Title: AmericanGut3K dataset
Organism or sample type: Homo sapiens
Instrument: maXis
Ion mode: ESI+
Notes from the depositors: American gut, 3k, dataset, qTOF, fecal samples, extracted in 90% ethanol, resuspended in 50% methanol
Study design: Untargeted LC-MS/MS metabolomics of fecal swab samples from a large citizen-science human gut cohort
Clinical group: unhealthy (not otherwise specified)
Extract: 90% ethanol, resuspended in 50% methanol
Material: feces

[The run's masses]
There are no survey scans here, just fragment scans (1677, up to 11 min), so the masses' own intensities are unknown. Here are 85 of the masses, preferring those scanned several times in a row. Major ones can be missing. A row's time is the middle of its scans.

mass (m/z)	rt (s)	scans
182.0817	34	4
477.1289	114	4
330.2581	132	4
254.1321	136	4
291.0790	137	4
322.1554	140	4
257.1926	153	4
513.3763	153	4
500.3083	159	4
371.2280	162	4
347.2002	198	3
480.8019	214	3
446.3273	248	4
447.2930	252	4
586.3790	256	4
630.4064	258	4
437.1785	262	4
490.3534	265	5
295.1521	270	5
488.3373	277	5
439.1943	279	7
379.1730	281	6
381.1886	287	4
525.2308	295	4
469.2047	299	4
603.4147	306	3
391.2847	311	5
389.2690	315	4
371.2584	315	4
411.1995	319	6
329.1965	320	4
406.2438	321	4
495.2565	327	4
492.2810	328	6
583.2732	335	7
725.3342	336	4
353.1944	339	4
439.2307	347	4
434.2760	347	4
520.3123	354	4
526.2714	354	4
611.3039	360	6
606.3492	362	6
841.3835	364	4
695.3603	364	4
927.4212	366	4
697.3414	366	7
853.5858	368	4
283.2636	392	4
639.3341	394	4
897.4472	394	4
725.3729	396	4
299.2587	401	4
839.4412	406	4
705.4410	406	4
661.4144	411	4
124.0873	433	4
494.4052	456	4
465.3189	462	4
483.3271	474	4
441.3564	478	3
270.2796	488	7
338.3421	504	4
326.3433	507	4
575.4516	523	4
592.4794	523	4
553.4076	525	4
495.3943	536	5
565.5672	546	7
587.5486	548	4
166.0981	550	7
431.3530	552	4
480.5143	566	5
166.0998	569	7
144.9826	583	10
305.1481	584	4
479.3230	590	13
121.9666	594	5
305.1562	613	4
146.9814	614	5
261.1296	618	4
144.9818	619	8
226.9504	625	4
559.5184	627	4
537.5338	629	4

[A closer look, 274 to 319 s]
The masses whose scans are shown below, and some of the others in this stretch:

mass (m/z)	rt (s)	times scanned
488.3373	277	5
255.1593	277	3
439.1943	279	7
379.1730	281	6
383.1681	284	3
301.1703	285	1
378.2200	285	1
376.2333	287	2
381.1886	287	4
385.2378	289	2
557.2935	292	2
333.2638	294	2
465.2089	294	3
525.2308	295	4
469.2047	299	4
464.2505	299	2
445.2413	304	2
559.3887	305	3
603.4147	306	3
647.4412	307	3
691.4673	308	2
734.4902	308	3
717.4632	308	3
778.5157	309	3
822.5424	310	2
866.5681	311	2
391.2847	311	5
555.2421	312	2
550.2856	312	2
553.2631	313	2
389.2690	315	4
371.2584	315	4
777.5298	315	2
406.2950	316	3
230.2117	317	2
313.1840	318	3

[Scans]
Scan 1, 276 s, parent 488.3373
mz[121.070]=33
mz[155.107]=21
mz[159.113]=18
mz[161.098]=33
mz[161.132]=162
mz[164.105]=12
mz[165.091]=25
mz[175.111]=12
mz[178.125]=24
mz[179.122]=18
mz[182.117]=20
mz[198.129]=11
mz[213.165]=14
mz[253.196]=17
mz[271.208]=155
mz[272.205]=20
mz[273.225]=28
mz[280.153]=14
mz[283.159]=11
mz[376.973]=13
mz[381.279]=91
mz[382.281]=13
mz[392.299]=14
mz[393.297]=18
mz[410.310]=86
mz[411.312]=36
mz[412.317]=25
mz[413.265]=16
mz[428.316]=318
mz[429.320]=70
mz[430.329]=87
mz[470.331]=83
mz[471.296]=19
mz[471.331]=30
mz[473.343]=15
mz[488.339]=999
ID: C29H46NO5+; most likely C29H45NO5 as [M+H]+. No structure assigned.
Peak assignments:
488.339: C29H46NO5+ precursor
430.329: C27H44NO3+
428.316: C27H42NO3+
413.265: C26H37O4+
393.297: C24H41O4+
381.279: C26H37O2+
280.153: C15H22NO4+
253.196: C19H25+
182.117: C10H16NO2+
165.091: C10H13O2+
161.132: C12H17+
155.107: C9H15O2+

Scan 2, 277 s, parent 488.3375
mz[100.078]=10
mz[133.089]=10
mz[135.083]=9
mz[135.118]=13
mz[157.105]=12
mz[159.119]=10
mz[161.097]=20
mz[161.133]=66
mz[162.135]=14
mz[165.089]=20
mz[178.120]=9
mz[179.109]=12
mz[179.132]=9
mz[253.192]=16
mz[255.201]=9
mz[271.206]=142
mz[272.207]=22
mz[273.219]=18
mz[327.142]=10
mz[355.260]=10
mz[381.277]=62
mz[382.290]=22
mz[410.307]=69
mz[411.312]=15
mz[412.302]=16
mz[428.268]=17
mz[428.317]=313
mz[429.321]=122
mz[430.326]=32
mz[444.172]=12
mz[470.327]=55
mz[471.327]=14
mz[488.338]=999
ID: C29H46NO5+; most likely C29H45NO5 as [M+H]+. No structure assigned. Likely class: Steroids and steroid derivatives.
Peak assignments:
488.338: C29H46NO5+ precursor
470.327: C29H44NO4+
428.317: C27H42NO3+
410.307: C27H40NO2+
381.277: C26H37O2+
273.219: C19H29O+
271.206: C19H27O+
161.133: C12H17+

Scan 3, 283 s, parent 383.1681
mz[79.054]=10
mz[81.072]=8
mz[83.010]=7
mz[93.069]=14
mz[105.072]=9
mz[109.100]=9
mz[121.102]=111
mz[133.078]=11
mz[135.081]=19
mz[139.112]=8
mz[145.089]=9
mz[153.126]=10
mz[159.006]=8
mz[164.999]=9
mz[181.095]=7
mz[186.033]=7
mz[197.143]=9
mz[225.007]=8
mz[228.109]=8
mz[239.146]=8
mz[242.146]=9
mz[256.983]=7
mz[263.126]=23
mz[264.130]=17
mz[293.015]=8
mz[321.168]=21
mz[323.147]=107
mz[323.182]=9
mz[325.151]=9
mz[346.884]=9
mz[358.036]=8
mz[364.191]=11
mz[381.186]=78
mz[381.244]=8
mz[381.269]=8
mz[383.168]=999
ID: C17H28NaO8+; most likely C17H28O8 as [M+Na]+. No structure assigned. Likely class: Carboxylic acids and derivatives.
Peak assignments:
383.168: C17H28NaO8+ precursor
323.147: C15H24NaO6+
321.168: C16H26NaO5+
153.126: C8H18NaO+
139.112: C9H15O+
121.102: C9H13+
109.100: C8H13+
93.069: C7H9+
83.010: C2H4NaO2+
79.054: C6H7+

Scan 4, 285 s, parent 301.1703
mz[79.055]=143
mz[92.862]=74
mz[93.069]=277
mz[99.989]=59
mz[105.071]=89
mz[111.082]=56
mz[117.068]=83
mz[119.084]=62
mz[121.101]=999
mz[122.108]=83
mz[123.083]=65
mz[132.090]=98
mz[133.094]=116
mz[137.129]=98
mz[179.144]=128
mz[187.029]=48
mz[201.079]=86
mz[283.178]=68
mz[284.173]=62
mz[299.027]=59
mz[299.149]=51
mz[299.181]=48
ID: By mass alone: 121.101 C9H13+, 79.055 C6H7+.

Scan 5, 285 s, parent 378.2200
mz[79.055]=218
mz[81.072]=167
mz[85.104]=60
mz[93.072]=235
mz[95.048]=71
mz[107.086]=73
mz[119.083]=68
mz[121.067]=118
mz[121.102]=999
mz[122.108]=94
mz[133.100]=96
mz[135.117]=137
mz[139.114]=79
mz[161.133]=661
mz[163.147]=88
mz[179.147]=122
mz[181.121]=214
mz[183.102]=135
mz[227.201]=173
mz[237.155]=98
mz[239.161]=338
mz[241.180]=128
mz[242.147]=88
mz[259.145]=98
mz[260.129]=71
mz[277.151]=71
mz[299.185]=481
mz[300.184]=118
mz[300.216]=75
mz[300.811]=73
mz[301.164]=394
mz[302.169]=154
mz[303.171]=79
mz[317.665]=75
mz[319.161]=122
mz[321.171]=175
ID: By mass alone: 163.147 C12H19+, 161.133 C12H17+, 135.117 C10H15+, 121.102 C9H13+, 107.086 C8H11+, 79.055 C6H7+.

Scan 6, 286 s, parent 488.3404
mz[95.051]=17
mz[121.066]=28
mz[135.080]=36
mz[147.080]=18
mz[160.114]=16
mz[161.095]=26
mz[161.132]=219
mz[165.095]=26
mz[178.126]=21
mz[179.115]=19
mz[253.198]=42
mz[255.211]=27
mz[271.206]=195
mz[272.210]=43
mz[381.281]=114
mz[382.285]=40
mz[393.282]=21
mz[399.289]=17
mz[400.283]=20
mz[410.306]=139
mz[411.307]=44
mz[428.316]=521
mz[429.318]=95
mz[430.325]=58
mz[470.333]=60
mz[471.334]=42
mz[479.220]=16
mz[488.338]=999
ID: C29H46NO5+; most likely C29H45NO5 as [M+H]+. No structure assigned. Likely class: Steroids and steroid derivatives.
Peak assignments:
488.338: C29H46NO5+ precursor
428.316: C27H42NO3+
410.306: C27H40NO2+
271.206: C19H27O+
255.211: C19H27+
161.132: C12H17+
161.095: C11H13O+
135.080: C9H11O+

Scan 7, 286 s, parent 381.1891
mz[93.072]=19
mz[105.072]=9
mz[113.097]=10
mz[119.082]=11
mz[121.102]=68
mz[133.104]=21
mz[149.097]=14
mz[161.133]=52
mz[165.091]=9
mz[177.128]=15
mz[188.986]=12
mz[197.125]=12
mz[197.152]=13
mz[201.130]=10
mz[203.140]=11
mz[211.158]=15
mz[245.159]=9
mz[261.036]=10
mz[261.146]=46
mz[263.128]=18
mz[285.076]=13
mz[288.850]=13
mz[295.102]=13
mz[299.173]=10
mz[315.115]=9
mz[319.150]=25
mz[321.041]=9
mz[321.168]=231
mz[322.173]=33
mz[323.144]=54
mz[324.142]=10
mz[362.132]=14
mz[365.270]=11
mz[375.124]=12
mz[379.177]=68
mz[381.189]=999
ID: C18H30NaO7+; most likely C18H30O7 as [M+Na]+. No structure assigned. Likely class: Carboxylic acids and derivatives.
Peak assignments:
381.189: C18H30NaO7+ precursor
323.144: C15H24NaO6+
321.168: C16H26NaO5+
319.150: C16H24NaO5+
263.128: C15H19O4+
203.140: C12H20NaO+
197.152: C10H22NaO2+
177.128: C12H17O+
161.133: C12H17+
149.097: C10H13O+
121.102: C9H13+
Ranked candidates for C18H30O7 [M+Na]+:
2-[6-(2,4-diacetyloxybutyl)-3-methyloxan-2-yl]ethyl acetate, CC(=O)OCCC(CC1CCC(C)C(CCOC(C)=O)O1)OC(C)=O, p=0.18
other, p=0.82

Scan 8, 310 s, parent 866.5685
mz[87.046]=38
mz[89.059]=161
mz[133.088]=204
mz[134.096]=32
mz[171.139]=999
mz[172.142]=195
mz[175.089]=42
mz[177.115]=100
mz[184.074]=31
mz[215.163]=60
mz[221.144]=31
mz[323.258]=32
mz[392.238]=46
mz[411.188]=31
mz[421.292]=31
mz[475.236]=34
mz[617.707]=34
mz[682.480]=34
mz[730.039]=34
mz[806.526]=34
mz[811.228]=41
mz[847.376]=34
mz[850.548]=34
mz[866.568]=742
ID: Ion formula C40H84NO18+; adduct and structure open. Likely class: Fatty Acyls.
Peak assignments:
866.568: C40H84NO18+ precursor
392.238: C29H30N+
215.163: C12H23O3+
171.139: C10H19O2+
89.059: C4H9O2+

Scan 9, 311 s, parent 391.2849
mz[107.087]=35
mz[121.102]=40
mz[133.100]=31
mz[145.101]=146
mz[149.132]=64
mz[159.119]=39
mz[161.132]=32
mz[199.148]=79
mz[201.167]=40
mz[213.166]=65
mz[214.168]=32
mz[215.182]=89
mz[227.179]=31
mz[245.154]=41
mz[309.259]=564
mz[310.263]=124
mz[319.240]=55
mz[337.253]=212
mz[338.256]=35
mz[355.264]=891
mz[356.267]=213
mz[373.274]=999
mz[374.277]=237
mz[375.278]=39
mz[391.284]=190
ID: Neutral formula C24H38O4 ([M+H]+); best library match 12-Ketolithocholic acid, SMILES CC(CCC(=O)O)C1CCC2C3CCC4CC(O)CCC4(C)C3CC(=O)C12C. Stereochemistry is not determined.
Peak assignments:
391.284: C24H39O4+ precursor
373.274: C24H37O3+
355.264: C24H35O2+
337.253: C24H33O+
319.240: C24H31+
309.259: C23H33+
245.154: C16H21O2+
227.179: C17H23+
199.148: C15H19+
161.132: C12H17+
149.132: C11H17+
145.101: C11H13+

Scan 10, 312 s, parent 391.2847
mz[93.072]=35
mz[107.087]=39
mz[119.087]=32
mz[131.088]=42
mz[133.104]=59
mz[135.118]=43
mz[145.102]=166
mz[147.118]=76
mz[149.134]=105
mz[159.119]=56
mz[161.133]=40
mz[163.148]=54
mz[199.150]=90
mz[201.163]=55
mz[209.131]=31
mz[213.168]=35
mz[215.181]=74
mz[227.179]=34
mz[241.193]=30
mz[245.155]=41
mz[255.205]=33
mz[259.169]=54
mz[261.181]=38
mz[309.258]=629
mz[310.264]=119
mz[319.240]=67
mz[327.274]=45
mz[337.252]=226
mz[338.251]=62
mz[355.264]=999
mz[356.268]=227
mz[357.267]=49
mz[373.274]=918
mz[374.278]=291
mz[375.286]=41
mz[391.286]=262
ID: [M+H]+ of C24H38O4. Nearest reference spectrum 12-Ketolithocholic acid, C12CCC3C(CC(=O)C4(C)C(C(C)CCC(=O)O)CCC34)C1(C)CCC(O)C2; the fit is partial, so an isomer is as likely.
Peak assignments:
391.286: C24H39O4+ precursor
373.274: C24H37O3+
355.264: C24H35O2+
337.252: C24H33O+
319.240: C24H31+
310.264: C23H34+•
309.258: C23H33+
259.169: C17H23O2+
227.179: C17H23+
201.163: C15H21+
163.148: C12H19+
161.133: C12H17+

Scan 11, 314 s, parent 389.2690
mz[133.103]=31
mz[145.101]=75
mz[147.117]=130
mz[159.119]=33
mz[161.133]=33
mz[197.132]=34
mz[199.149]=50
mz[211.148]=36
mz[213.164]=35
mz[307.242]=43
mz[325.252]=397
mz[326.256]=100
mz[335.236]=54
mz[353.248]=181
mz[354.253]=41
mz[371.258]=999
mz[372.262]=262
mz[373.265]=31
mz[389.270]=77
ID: Ion formula C24H37O4+; adduct and structure open. Likely class: Steroids and steroid derivatives.
Peak assignments:
389.270: C24H37O4+ precursor
371.258: C24H35O3+
353.248: C24H33O2+
335.236: C24H31O+
325.252: C23H33O+
307.242: C23H31+
199.149: C15H19+
147.117: C11H15+
145.101: C11H13+

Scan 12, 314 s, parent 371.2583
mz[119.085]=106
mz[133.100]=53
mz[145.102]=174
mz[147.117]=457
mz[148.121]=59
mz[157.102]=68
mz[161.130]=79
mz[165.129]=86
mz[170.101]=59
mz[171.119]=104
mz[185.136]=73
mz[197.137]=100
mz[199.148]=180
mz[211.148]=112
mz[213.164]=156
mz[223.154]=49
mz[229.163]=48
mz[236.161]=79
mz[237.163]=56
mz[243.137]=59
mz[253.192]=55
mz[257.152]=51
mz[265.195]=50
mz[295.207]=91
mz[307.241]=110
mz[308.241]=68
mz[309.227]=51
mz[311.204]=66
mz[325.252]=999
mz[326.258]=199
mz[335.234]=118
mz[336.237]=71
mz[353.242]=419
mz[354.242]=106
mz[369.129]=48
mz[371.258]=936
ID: Ion formula C24H35O3+; adduct and structure open. Likely class: Steroids and steroid derivatives. Possibly formed in the source.
Peak assignments:
371.258: C24H35O3+ precursor
335.234: C24H31O+
325.252: C23H33O+
307.241: C23H31+
265.195: C20H25+
257.152: C17H21O2+
243.137: C16H19O2+
237.163: C18H21+
213.164: C16H21+
211.148: C16H19+
199.148: C15H19+
147.117: C11H15+
145.102: C11H13+
119.085: C9H11+

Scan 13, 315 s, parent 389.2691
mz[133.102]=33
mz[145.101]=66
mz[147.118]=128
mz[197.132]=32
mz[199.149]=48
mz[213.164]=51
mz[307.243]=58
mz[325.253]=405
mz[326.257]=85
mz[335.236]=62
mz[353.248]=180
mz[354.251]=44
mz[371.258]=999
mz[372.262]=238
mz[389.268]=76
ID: Ion formula C24H37O4+; adduct and structure open. Likely class: Steroids and steroid derivatives.
Peak assignments:
389.268: C24H37O4+ precursor
371.258: C24H35O3+
353.248: C24H33O2+
335.236: C24H31O+
325.253: C23H33O+
307.243: C23H31+
213.164: C16H21+
145.101: C11H13+

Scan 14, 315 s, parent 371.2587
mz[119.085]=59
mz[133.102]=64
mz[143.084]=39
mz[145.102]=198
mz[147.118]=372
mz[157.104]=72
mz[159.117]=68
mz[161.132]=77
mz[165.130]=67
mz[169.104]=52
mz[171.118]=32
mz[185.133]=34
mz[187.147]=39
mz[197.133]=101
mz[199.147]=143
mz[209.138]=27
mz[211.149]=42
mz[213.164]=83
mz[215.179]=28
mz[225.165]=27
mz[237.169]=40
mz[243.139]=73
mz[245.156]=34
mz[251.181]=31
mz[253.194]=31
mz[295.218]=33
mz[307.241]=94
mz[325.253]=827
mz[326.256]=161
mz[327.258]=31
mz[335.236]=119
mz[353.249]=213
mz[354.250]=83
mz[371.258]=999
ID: Ion formula C24H35O3+; adduct and structure open. Likely class: Steroids and steroid derivatives. Possibly formed in the source.
Peak assignments:
371.258: C24H35O3+ precursor
353.249: C24H33O2+
335.236: C24H31O+
325.253: C23H33O+
307.241: C23H31+
243.139: C16H19O2+
213.164: C16H21+
199.147: C15H19+
197.133: C15H17+
187.147: C14H19+
185.133: C14H17+
161.132: C12H17+
159.117: C12H15+
119.085: C9H11+

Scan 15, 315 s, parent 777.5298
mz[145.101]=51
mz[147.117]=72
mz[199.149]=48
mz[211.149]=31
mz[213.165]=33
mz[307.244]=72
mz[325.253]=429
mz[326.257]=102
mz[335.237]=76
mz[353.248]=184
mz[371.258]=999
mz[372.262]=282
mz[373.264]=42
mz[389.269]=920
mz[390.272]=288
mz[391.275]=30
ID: Ion formula C48H73O8+; adduct and structure open.
Peak assignments:
389.269: C24H37O4+
371.258: C24H35O3+
353.248: C24H33O2+
335.237: C24H31O+
325.253: C23H33O+
147.117: C11H15+
145.101: C11H13+

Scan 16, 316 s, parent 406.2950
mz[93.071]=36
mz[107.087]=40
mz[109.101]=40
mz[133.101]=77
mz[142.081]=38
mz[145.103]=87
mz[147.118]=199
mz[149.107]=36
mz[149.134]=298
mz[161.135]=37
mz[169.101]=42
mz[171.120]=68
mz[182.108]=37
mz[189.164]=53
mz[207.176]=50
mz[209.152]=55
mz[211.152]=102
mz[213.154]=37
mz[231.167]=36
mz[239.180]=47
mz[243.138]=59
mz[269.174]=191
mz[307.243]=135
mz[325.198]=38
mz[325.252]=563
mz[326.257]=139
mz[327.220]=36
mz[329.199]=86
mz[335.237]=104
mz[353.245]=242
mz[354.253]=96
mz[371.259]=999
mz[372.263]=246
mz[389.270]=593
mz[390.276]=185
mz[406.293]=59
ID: C24H40NO4+; most likely C24H36O4 as [M+NH4]+. No structure assigned. Likely class: Steroids and steroid derivatives.
Peak assignments:
406.293: C24H40NO4+ precursor
390.276: C24H38O4+•
389.270: C24H37O4+
371.259: C24H35O3+
353.245: C24H33O2+
335.237: C24H31O+
325.252: C23H33O+
307.243: C23H31+
269.174: C15H25O4+
209.152: C13H21O2+
189.164: C14H21+
169.101: C13H13+
Ranked candidates for C24H36O4 [M+NH4]+:
3,12-Diketocholanic acid, CC(CCC(=O)O)C1CCC2C3CCC4CC(=O)CCC4(C)C3CC(=O)C12C, p=0.40
3,7-Diketocholanic acid, CC(CCC(=O)O)C1CCC2C3C(=O)CC4CC(=O)CCC4(C)C3CCC12C, p=0.03
other, p=0.57

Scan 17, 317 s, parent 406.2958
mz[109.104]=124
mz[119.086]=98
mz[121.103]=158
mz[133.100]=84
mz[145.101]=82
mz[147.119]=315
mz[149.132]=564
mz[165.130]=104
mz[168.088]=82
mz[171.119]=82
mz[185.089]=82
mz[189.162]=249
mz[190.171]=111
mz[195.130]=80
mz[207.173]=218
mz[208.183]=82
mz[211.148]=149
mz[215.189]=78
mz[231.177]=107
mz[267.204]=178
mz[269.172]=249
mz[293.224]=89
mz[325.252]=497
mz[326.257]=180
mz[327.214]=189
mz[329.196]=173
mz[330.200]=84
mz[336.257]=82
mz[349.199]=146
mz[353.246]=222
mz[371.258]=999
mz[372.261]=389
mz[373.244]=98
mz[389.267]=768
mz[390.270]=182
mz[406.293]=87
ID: C24H40NO4+; most likely C24H36O4 as [M+NH4]+. No structure assigned. Likely class: Steroids and steroid derivatives.
Peak assignments:
406.293: C24H40NO4+ precursor
389.267: C24H37O4+
371.258: C24H35O3+
353.246: C24H33O2+
325.252: C23H33O+
293.224: C22H29+
211.148: C16H19+
207.173: C14H23O+
190.171: C14H22+•
189.162: C14H21+
149.132: C11H17+
145.101: C11H13+
Ranked candidates for C24H36O4 [M+NH4]+:
3,12-Diketocholanic acid, CC(CCC(=O)O)C1CCC2C3CCC4CC(=O)CCC4(C)C3CC(=O)C12C, p=0.40
3,7-Diketocholanic acid, CC(CCC(=O)O)C1CCC2C3C(=O)CC4CC(=O)CCC4(C)C3CCC12C, p=0.03
other, p=0.57

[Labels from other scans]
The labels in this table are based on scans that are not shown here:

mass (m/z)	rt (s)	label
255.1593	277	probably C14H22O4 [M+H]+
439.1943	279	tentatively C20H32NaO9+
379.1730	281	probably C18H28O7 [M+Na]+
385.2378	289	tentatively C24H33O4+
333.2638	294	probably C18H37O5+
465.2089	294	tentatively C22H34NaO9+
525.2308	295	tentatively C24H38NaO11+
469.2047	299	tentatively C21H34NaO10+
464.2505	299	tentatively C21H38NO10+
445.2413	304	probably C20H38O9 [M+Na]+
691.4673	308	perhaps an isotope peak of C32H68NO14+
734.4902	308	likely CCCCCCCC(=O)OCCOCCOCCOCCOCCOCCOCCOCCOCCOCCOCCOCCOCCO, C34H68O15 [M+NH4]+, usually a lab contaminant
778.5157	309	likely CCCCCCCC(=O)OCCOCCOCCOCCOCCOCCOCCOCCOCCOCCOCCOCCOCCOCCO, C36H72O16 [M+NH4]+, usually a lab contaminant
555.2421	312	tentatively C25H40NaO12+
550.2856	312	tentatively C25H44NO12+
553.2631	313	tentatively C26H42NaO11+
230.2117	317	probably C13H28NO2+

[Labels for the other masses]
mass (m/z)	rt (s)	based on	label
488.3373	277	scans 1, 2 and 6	probably C29H45NO5 [M+H]+
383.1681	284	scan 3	probably C17H28O8 [M+Na]+
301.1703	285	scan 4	unknown
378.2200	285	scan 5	unknown
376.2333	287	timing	probably [M+NH4]+ of the molecule that gives 381.1886 (C18H30O7)
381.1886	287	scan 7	probably C18H30O7 [M+Na]+
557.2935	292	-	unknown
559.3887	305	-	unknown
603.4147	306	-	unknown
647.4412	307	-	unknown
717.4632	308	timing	probably [M+H]+ of the molecule that gives 734.4902 (C34H68O15), usually a lab contaminant
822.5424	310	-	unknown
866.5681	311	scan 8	C40H84NO18+
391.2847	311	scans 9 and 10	putatively 12-Ketolithocholic acid, C24H38O4 [M+H]+
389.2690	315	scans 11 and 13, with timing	probably [M+H]+ of the molecule that gives 406.2950 (C24H36O4)
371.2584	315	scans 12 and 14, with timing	probably [M+H-H2O]+ of the molecule that gives 406.2950 (C24H36O4)
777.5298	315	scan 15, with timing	probably [2M+H]+ of the molecule that gives 406.2950 (C24H36O4)
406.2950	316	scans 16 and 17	probably C24H36O4 [M+NH4]+
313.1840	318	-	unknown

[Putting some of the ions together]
- At 287 s, 2 masses probably come from one molecule, C18H30O7: 381.1886 [M+Na]+ and 376.2333 [M+NH4]+.
- At 308 s, 2 masses probably come from one molecule, likely CCCCCCCC(=O)OCCOCCOCCOCCOCCOCCOCCOCCOCCOCCOCCOCCOCCO (C34H68O15), usually a lab contaminant: 734.4902 [M+NH4]+ and 717.4632 [M+H]+.
- At 316 s, 4 masses probably come from one molecule, C24H36O4: 406.2950 [M+NH4]+, 389.2690 [M+H]+, 371.2584 [M+H-H2O]+ and 777.5298 [2M+H]+.